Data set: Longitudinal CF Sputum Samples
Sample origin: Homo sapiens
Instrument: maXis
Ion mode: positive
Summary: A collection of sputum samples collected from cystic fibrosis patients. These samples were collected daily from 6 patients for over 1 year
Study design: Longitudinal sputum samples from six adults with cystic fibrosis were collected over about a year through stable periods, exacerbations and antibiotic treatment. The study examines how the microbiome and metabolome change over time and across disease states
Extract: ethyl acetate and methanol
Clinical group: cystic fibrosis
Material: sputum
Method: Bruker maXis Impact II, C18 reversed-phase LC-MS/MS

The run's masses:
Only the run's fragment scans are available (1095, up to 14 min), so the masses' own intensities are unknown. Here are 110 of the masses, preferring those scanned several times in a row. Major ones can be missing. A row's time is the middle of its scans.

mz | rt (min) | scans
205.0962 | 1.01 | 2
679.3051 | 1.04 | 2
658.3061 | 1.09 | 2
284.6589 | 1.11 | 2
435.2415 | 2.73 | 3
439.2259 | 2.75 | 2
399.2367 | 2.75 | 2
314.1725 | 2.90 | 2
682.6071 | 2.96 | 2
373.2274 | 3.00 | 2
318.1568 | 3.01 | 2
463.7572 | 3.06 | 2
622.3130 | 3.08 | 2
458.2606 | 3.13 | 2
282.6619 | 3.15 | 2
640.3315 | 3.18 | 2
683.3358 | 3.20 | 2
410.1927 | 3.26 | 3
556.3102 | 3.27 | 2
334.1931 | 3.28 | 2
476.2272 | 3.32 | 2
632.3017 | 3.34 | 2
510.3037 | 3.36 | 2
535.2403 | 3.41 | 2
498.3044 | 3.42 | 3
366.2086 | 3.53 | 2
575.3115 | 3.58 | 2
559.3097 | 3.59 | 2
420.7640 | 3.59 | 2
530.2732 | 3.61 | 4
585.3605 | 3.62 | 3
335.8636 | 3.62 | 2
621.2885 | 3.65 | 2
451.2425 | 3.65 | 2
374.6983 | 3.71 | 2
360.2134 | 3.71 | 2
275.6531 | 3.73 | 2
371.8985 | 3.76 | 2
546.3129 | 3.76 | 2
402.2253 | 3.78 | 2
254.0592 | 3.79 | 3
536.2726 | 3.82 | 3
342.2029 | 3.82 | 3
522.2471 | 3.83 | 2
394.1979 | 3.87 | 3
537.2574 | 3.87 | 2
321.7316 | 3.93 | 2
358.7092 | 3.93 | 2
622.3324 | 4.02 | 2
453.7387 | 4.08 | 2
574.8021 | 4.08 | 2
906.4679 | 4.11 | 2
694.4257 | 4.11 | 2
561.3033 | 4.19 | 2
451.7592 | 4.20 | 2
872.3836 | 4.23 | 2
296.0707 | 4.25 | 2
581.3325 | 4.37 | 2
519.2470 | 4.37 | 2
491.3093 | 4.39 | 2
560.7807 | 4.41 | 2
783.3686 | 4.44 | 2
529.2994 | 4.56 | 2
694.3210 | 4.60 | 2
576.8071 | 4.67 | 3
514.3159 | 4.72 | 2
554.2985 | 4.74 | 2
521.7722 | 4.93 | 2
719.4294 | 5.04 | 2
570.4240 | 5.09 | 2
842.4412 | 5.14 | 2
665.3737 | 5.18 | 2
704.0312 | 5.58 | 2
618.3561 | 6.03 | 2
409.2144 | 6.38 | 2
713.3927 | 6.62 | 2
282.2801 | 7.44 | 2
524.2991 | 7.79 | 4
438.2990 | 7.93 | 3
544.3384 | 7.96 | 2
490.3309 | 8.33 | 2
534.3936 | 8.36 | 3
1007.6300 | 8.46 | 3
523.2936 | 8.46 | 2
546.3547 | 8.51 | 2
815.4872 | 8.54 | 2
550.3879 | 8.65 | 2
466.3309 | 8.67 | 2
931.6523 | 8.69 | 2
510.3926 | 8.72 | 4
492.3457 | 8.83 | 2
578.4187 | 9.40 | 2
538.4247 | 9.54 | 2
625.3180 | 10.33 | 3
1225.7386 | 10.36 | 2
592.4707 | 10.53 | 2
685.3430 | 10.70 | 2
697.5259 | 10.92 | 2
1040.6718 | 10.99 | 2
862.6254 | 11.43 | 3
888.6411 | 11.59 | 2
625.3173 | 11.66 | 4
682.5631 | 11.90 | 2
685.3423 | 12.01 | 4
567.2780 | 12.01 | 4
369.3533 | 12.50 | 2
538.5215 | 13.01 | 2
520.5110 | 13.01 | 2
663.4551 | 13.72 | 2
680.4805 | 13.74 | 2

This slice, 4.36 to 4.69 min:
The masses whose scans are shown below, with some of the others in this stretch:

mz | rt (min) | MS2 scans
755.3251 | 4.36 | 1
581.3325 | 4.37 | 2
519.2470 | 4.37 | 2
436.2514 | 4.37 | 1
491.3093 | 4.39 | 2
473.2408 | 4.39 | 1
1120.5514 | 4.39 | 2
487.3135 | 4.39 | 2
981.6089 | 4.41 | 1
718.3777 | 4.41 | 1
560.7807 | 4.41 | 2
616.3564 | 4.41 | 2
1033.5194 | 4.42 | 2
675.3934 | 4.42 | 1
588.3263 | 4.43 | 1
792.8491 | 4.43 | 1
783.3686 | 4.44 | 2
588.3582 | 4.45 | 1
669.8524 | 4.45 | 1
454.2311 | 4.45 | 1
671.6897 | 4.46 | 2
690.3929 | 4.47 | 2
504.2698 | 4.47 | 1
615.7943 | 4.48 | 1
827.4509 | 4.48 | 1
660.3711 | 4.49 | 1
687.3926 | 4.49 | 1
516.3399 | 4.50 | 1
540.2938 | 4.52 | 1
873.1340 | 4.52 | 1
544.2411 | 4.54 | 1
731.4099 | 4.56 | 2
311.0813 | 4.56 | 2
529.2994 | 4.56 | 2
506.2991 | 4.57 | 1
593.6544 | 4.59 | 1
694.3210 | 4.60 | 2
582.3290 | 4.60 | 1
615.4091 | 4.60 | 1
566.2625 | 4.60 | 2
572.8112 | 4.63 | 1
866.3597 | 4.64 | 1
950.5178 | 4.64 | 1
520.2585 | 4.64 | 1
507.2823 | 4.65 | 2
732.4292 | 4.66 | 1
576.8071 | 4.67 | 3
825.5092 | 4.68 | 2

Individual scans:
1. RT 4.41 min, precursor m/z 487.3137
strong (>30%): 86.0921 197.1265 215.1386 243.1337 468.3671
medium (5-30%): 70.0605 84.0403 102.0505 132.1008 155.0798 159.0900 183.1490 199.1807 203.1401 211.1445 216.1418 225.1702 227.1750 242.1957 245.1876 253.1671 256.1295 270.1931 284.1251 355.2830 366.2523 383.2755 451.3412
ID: C23H43N4O7+; most likely C23H42N4O7 as [M+H]+. No structure assigned.

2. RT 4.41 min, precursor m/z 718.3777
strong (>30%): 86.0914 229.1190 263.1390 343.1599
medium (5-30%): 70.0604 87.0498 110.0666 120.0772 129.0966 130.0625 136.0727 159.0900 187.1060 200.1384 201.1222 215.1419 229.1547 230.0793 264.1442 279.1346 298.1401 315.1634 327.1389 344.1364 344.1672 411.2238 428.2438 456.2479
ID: C34H52N7O10+; most likely C34H51N7O10 as [M+H]+. No structure assigned. (p = 0.89).
Assigned peaks: 200.1384 C9H18N3O2+; 201.1222 C9H17N2O3+; 215.1419 C15H19O+; 229.1190 C11H13N6+; 229.1547 C11H21N2O3+; 263.1390 C14H19N2O3+; 279.1346 C15H15N6+; 315.1634 C12H27O9+; 344.1672 C12H22N7O5+; 456.2479 C25H34N3O5+

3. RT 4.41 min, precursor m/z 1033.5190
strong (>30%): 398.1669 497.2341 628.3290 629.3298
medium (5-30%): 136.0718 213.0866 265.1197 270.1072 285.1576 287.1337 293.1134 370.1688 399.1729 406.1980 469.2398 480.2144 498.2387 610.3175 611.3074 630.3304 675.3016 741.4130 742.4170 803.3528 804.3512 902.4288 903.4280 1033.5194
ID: Best ion formula, uncertain: C47H73N10O16+. (p = 0.67).
Assigned peaks: 265.1197 C14H13N6+; 270.1072 C11H16N3O5+; 903.4280 C43H63N6O15+ (loss of C4H10N4O); 1033.5194 C47H73N10O16+ precursor

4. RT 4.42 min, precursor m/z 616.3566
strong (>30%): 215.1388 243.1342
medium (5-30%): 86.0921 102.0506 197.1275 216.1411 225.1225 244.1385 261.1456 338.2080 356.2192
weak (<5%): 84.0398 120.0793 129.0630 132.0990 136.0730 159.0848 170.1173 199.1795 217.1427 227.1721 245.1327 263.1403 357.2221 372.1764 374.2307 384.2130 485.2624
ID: C28H50N5O10+; most likely C28H49N5O10 as [M+H]+. No structure assigned. (p = 0.98).
Assigned peaks: 197.1275 C10H17N2O2+; 215.1388 C10H19N2O3+; 225.1225 C11H17N2O3+; 243.1342 C11H19N2O4+; 356.2192 C19H32O6+•; 374.2307 C22H32NO4+

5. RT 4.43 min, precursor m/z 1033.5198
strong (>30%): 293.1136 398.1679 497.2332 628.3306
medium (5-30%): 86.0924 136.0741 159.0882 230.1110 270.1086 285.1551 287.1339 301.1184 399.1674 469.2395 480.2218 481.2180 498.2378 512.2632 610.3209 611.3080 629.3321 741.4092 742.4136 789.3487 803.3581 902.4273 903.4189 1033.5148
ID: Best ion formula, uncertain: C47H73N10O16+. (p = 0.67)

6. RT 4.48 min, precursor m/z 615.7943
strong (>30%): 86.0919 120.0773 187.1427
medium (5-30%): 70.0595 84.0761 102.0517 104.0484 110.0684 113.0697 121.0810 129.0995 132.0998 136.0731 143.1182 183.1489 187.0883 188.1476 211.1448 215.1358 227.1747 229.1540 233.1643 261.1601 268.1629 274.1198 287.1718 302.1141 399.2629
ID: Small ions: 143.1182 C7H15N2O+, 104.0484 C7H6N+. Formula: undetermined. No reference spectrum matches.

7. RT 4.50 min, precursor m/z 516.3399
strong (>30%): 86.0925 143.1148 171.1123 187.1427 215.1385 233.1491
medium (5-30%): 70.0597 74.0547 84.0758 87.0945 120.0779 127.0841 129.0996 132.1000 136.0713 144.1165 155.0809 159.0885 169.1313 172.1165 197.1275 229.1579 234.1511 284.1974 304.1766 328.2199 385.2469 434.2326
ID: C24H46N5O7+; most likely C24H45N5O7 as [M+H]+. No structure assigned. (p = 0.95). Likely class: Carboxylic acids and derivatives.
Assigned peaks: 155.0809 C7H11N2O2+; 171.1123 C8H15N2O2+; 187.1427 C9H19N2O2+; 197.1275 C10H17N2O2+; 215.1385 C10H19N2O3+; 229.1579 C16H21O+; 233.1491 C10H21N2O4+; 385.2469 C23H33N2O3+

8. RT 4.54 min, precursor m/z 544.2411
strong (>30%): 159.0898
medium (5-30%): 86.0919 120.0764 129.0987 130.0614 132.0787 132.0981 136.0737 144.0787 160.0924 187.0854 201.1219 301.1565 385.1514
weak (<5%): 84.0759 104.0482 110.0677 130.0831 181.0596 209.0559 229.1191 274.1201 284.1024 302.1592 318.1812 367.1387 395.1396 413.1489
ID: Best ion formula, uncertain: C26H34N5O8+.

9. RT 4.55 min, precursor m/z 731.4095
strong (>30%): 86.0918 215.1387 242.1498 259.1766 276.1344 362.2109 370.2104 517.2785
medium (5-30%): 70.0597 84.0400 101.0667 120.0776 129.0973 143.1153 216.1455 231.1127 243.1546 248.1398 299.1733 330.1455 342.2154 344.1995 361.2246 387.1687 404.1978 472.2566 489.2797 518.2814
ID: C35H55N8O9+; most likely C35H54N8O9 as [M+H]+. No structure assigned. (p = 0.80). Likely class: Polypeptides.
Assigned peaks: 215.1387 C10H19N2O3+; 216.1455 C8H18N5O2+; 231.1127 C13H15N2O2+; 242.1498 C11H20N3O3+; 259.1766 C11H23N4O3+; 276.1344 C14H18N3O3+; 342.2154 C20H28N3O2+; 344.1995 C24H26NO+; 362.2109 C24H28NO2+; 370.2104 C21H28N3O3+; 387.1687 C24H23N2O3+; 517.2785 C29H41O8+

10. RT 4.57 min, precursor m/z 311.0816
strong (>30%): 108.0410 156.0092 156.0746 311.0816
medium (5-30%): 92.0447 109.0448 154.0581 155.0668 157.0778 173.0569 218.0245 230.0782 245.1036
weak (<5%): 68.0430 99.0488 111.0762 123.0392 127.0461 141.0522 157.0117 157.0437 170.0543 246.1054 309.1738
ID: Sulfadimethoxine, C12H14N4O4S, [M+H]+, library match (level 2). SMILES COc1cc(NS(=O)(=O)c2ccc(N)cc2)nc(OC)n1 Could also be Sulfadoxine (COc1ncnc(NS(=O)(=O)c2ccc(N)cc2)c1OC).
Assigned peaks: 156.0092 C4H4N4OS+•; 218.0245 C9H6N4OS+•; 245.1036 C12H13N4O2+ (loss of H2O2S); 311.0816 C12H15N4O4S+ precursor

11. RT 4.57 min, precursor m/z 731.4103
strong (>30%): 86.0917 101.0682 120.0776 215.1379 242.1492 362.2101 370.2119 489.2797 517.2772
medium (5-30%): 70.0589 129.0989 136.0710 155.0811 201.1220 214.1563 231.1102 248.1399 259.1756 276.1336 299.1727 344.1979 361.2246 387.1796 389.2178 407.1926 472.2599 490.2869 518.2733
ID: C35H55N8O9+; most likely C35H54N8O9 as [M+H]+. No structure assigned. (p = 0.78).
Assigned peaks: 155.0811 C7H11N2O2+; 201.1220 C9H17N2O3+; 215.1379 C10H19N2O3+; 231.1102 C9H11N8+; 242.1492 C11H20N3O3+; 248.1399 C15H20O3+•; 259.1756 C11H23N4O3+; 276.1336 C14H18N3O3+; 299.1727 C14H19N8+; 362.2101 C24H28NO2+; 370.2119 C21H28N3O3+; 518.2733 C28H40NO8+

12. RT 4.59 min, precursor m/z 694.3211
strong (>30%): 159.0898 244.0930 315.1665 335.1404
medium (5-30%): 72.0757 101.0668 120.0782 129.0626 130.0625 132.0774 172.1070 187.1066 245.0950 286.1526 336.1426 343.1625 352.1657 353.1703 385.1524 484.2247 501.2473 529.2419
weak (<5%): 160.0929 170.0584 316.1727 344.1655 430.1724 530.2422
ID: C34H44N7O9+; most likely C34H43N7O9 as [M+H]+. No structure assigned. (p = 0.85).
Assigned peaks: 172.1070 C7H14N3O2+; 187.1066 C8H15N2O3+; 385.1524 C24H21N2O3+

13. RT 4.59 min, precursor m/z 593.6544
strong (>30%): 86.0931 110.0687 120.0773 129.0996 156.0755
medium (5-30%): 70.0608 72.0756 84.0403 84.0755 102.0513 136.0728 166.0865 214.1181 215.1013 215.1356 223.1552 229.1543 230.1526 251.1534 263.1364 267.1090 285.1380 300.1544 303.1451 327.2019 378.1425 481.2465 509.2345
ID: Small ions: 166.0865 C9H12NO2+, 156.0755 C6H10N3O2+. Formula: undetermined. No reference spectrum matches.

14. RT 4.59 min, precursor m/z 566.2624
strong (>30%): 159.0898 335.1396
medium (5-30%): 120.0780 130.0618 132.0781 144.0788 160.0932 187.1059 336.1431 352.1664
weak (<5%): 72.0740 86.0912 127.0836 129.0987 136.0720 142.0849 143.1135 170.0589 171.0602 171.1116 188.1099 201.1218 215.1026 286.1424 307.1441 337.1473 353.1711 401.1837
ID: C29H36N5O7+; most likely C29H35N5O7 as [M+H]+. No structure assigned.

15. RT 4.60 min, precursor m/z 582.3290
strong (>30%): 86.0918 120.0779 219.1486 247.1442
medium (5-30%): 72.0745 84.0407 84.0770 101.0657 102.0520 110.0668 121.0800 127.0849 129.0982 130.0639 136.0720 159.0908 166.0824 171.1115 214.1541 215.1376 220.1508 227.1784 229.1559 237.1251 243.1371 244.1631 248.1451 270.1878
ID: Best ion formula, uncertain: C31H44N5O6+. (p = 0.53).
Assigned peaks: 130.0639 C9H8N+; 159.0908 C10H11N2+; 166.0824 C4H12N3O4+; 171.1115 C8H15N2O2+; 214.1541 C10H20N3O2+; 215.1376 C10H19N2O3+; 219.1486 C13H19N2O+; 227.1784 C17H23+; 237.1251 C15H15N3+•; 243.1371 C16H19O2+; 247.1442 C14H19N2O2+
Structure candidates for C31H43N5O6 [M+H]+, most likely first: CC(C)CC(NC(=O)CO)C(=O)NC(C(=O)NC(Cc1ccccc1)C(=O)NC(Cc1ccccc1)C(N)=O)C(C)C: 0.07; CCC(C)C(NC(=O)C(NC(=O)C(N)Cc1ccccc1)C(C)C)C(=O)NC(Cc1ccccc1)C(=O)NCC(=O)O (in silico): 0.05; something else: 0.88

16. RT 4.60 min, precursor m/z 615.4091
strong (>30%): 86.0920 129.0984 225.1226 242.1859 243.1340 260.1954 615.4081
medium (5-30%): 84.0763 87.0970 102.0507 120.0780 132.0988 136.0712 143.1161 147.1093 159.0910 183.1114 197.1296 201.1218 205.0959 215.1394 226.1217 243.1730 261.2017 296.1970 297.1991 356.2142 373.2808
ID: C29H55N6O8+; most likely C29H54N6O8 as [M+H]+. No structure assigned. (p = 0.92). Likely class: Carboxylic acids and derivatives.
Assigned peaks: 159.0910 C10H11N2+; 183.1114 C9H15N2O2+; 205.0959 C11H13N2O2+; 215.1394 C10H19N2O3+; 225.1226 C11H17N2O3+; 226.1217 C15H16NO+; 242.1859 C12H24N3O2+; 243.1730 C17H23O+; 260.1954 C12H26N3O3+; 373.2808 C18H37N4O4+; 615.4081 C29H55N6O8+ precursor

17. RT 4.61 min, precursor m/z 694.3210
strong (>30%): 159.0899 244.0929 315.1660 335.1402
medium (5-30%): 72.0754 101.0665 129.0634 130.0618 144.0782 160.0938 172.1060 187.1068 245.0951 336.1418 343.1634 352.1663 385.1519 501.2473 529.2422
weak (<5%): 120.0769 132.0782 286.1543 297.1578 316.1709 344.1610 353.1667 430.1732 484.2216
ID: C34H44N7O9+; most likely C34H43N7O9 as [M+H]+. No structure assigned. (p = 0.85).
Assigned peaks: 187.1068 C8H15N2O3+; 286.1543 C16H20N3O2+; 297.1578 C18H21N2O2+; 315.1660 C13H23N4O5+; 343.1634 C19H23N2O4+; 484.2216 C29H30N3O4+

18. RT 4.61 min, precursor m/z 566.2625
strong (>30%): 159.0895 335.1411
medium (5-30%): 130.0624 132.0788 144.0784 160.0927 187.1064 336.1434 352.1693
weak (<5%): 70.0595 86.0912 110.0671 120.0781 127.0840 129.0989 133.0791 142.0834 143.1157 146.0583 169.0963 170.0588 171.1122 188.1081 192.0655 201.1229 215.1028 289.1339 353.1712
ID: C29H36N5O7+; most likely C29H35N5O7 as [M+H]+. No structure assigned.

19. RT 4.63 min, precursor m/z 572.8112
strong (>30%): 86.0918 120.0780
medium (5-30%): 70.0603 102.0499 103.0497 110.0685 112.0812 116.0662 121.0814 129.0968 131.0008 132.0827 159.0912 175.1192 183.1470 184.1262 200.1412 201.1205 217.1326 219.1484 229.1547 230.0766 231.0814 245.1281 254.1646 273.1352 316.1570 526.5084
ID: Small ions: 159.0912 C10H11N2+, 103.0497 C3H7N2O2+. Formula: undetermined. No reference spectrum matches.

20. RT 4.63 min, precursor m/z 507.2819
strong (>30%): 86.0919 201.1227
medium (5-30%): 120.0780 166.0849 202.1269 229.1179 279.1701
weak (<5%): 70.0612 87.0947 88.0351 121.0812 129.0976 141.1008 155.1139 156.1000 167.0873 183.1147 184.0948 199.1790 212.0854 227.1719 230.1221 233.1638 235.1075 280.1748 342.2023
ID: [M+H]+ of C25H38N4O7; a weak lead is CC(C)CC(NC(=O)C(NC(=O)C(N)CCC(=O)O)C(C)C)C(=O)NC(Cc1ccccc1)C(=O)O or something close to it. (p = 0.53). Likely class: Polypeptides.
Assigned peaks: 166.0849 C9H12NO2+; 201.1227 C9H17N2O3+; 229.1179 C10H17N2O4+; 279.1701 C15H23N2O3+

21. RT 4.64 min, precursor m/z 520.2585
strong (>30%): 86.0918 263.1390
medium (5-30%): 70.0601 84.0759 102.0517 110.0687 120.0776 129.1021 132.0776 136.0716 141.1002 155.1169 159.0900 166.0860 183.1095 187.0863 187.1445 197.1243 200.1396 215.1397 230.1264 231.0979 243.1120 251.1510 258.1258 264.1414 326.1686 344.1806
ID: Formula: undetermined. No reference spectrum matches.

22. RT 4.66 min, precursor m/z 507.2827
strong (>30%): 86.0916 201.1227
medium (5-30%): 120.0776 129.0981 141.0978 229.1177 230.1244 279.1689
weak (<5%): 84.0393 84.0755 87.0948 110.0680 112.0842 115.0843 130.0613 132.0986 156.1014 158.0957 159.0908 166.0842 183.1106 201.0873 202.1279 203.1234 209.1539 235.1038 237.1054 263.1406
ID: [M+H]+ of C25H38N4O7; a weak lead is CC(C)CC(NC(=O)C(NC(=O)C(N)CCC(=O)O)C(C)C)C(=O)NC(Cc1ccccc1)C(=O)O or something close to it. (p = 0.52). Likely class: Polypeptides.
Assigned peaks: 159.0908 C10H11N2+; 201.1227 C9H17N2O3+; 229.1177 C10H17N2O4+; 279.1689 C15H23N2O3+

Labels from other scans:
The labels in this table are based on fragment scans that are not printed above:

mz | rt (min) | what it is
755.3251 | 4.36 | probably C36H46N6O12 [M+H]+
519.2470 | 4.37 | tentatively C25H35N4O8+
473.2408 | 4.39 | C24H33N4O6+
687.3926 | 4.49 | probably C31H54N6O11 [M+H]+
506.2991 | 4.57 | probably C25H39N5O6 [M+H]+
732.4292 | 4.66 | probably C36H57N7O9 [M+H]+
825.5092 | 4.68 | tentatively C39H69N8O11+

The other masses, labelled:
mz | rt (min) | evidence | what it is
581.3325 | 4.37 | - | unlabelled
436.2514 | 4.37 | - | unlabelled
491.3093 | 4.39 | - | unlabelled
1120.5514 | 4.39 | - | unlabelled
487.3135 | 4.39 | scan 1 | probably C23H42N4O7 [M+H]+
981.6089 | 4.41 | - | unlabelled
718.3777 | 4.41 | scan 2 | probably C34H51N7O10 [M+H]+
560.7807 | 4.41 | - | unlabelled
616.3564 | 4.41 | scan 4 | probably C28H49N5O10 [M+H]+
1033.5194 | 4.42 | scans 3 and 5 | tentatively C47H73N10O16+
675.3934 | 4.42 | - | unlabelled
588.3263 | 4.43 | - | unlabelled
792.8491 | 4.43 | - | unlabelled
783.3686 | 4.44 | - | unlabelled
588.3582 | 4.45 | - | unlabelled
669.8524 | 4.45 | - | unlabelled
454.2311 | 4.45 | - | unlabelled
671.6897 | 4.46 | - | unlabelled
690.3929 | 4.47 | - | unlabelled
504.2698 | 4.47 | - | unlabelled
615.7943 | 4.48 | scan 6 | unlabelled
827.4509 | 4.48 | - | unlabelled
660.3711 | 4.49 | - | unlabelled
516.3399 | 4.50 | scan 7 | probably C24H45N5O7 [M+H]+
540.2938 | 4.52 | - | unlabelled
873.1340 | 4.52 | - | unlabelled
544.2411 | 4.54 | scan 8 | tentatively C26H34N5O8+
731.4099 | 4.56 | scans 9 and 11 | probably C35H54N8O9 [M+H]+
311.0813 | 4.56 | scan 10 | putatively Sulfadimethoxine or an isomer, C12H14N4O4S [M+H]+, often an added standard
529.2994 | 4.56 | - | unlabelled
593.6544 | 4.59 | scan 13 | unlabelled
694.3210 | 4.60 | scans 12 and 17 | probably C34H43N7O9 [M+H]+
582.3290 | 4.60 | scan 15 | tentatively C31H44N5O6+
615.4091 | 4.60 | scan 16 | probably C29H54N6O8 [M+H]+
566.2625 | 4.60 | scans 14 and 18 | probably C29H35N5O7 [M+H]+
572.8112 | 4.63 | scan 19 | unlabelled
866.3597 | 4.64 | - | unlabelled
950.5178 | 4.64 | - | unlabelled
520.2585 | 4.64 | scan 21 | unlabelled
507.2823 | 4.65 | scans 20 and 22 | tentatively CC(C)CC(NC(=O)C(NC(=O)C(N)CCC(=O)O)C(C)C)C(=O)NC(Cc1ccccc1)C(=O)O or an isomer, C25H38N4O7 [M+H]+
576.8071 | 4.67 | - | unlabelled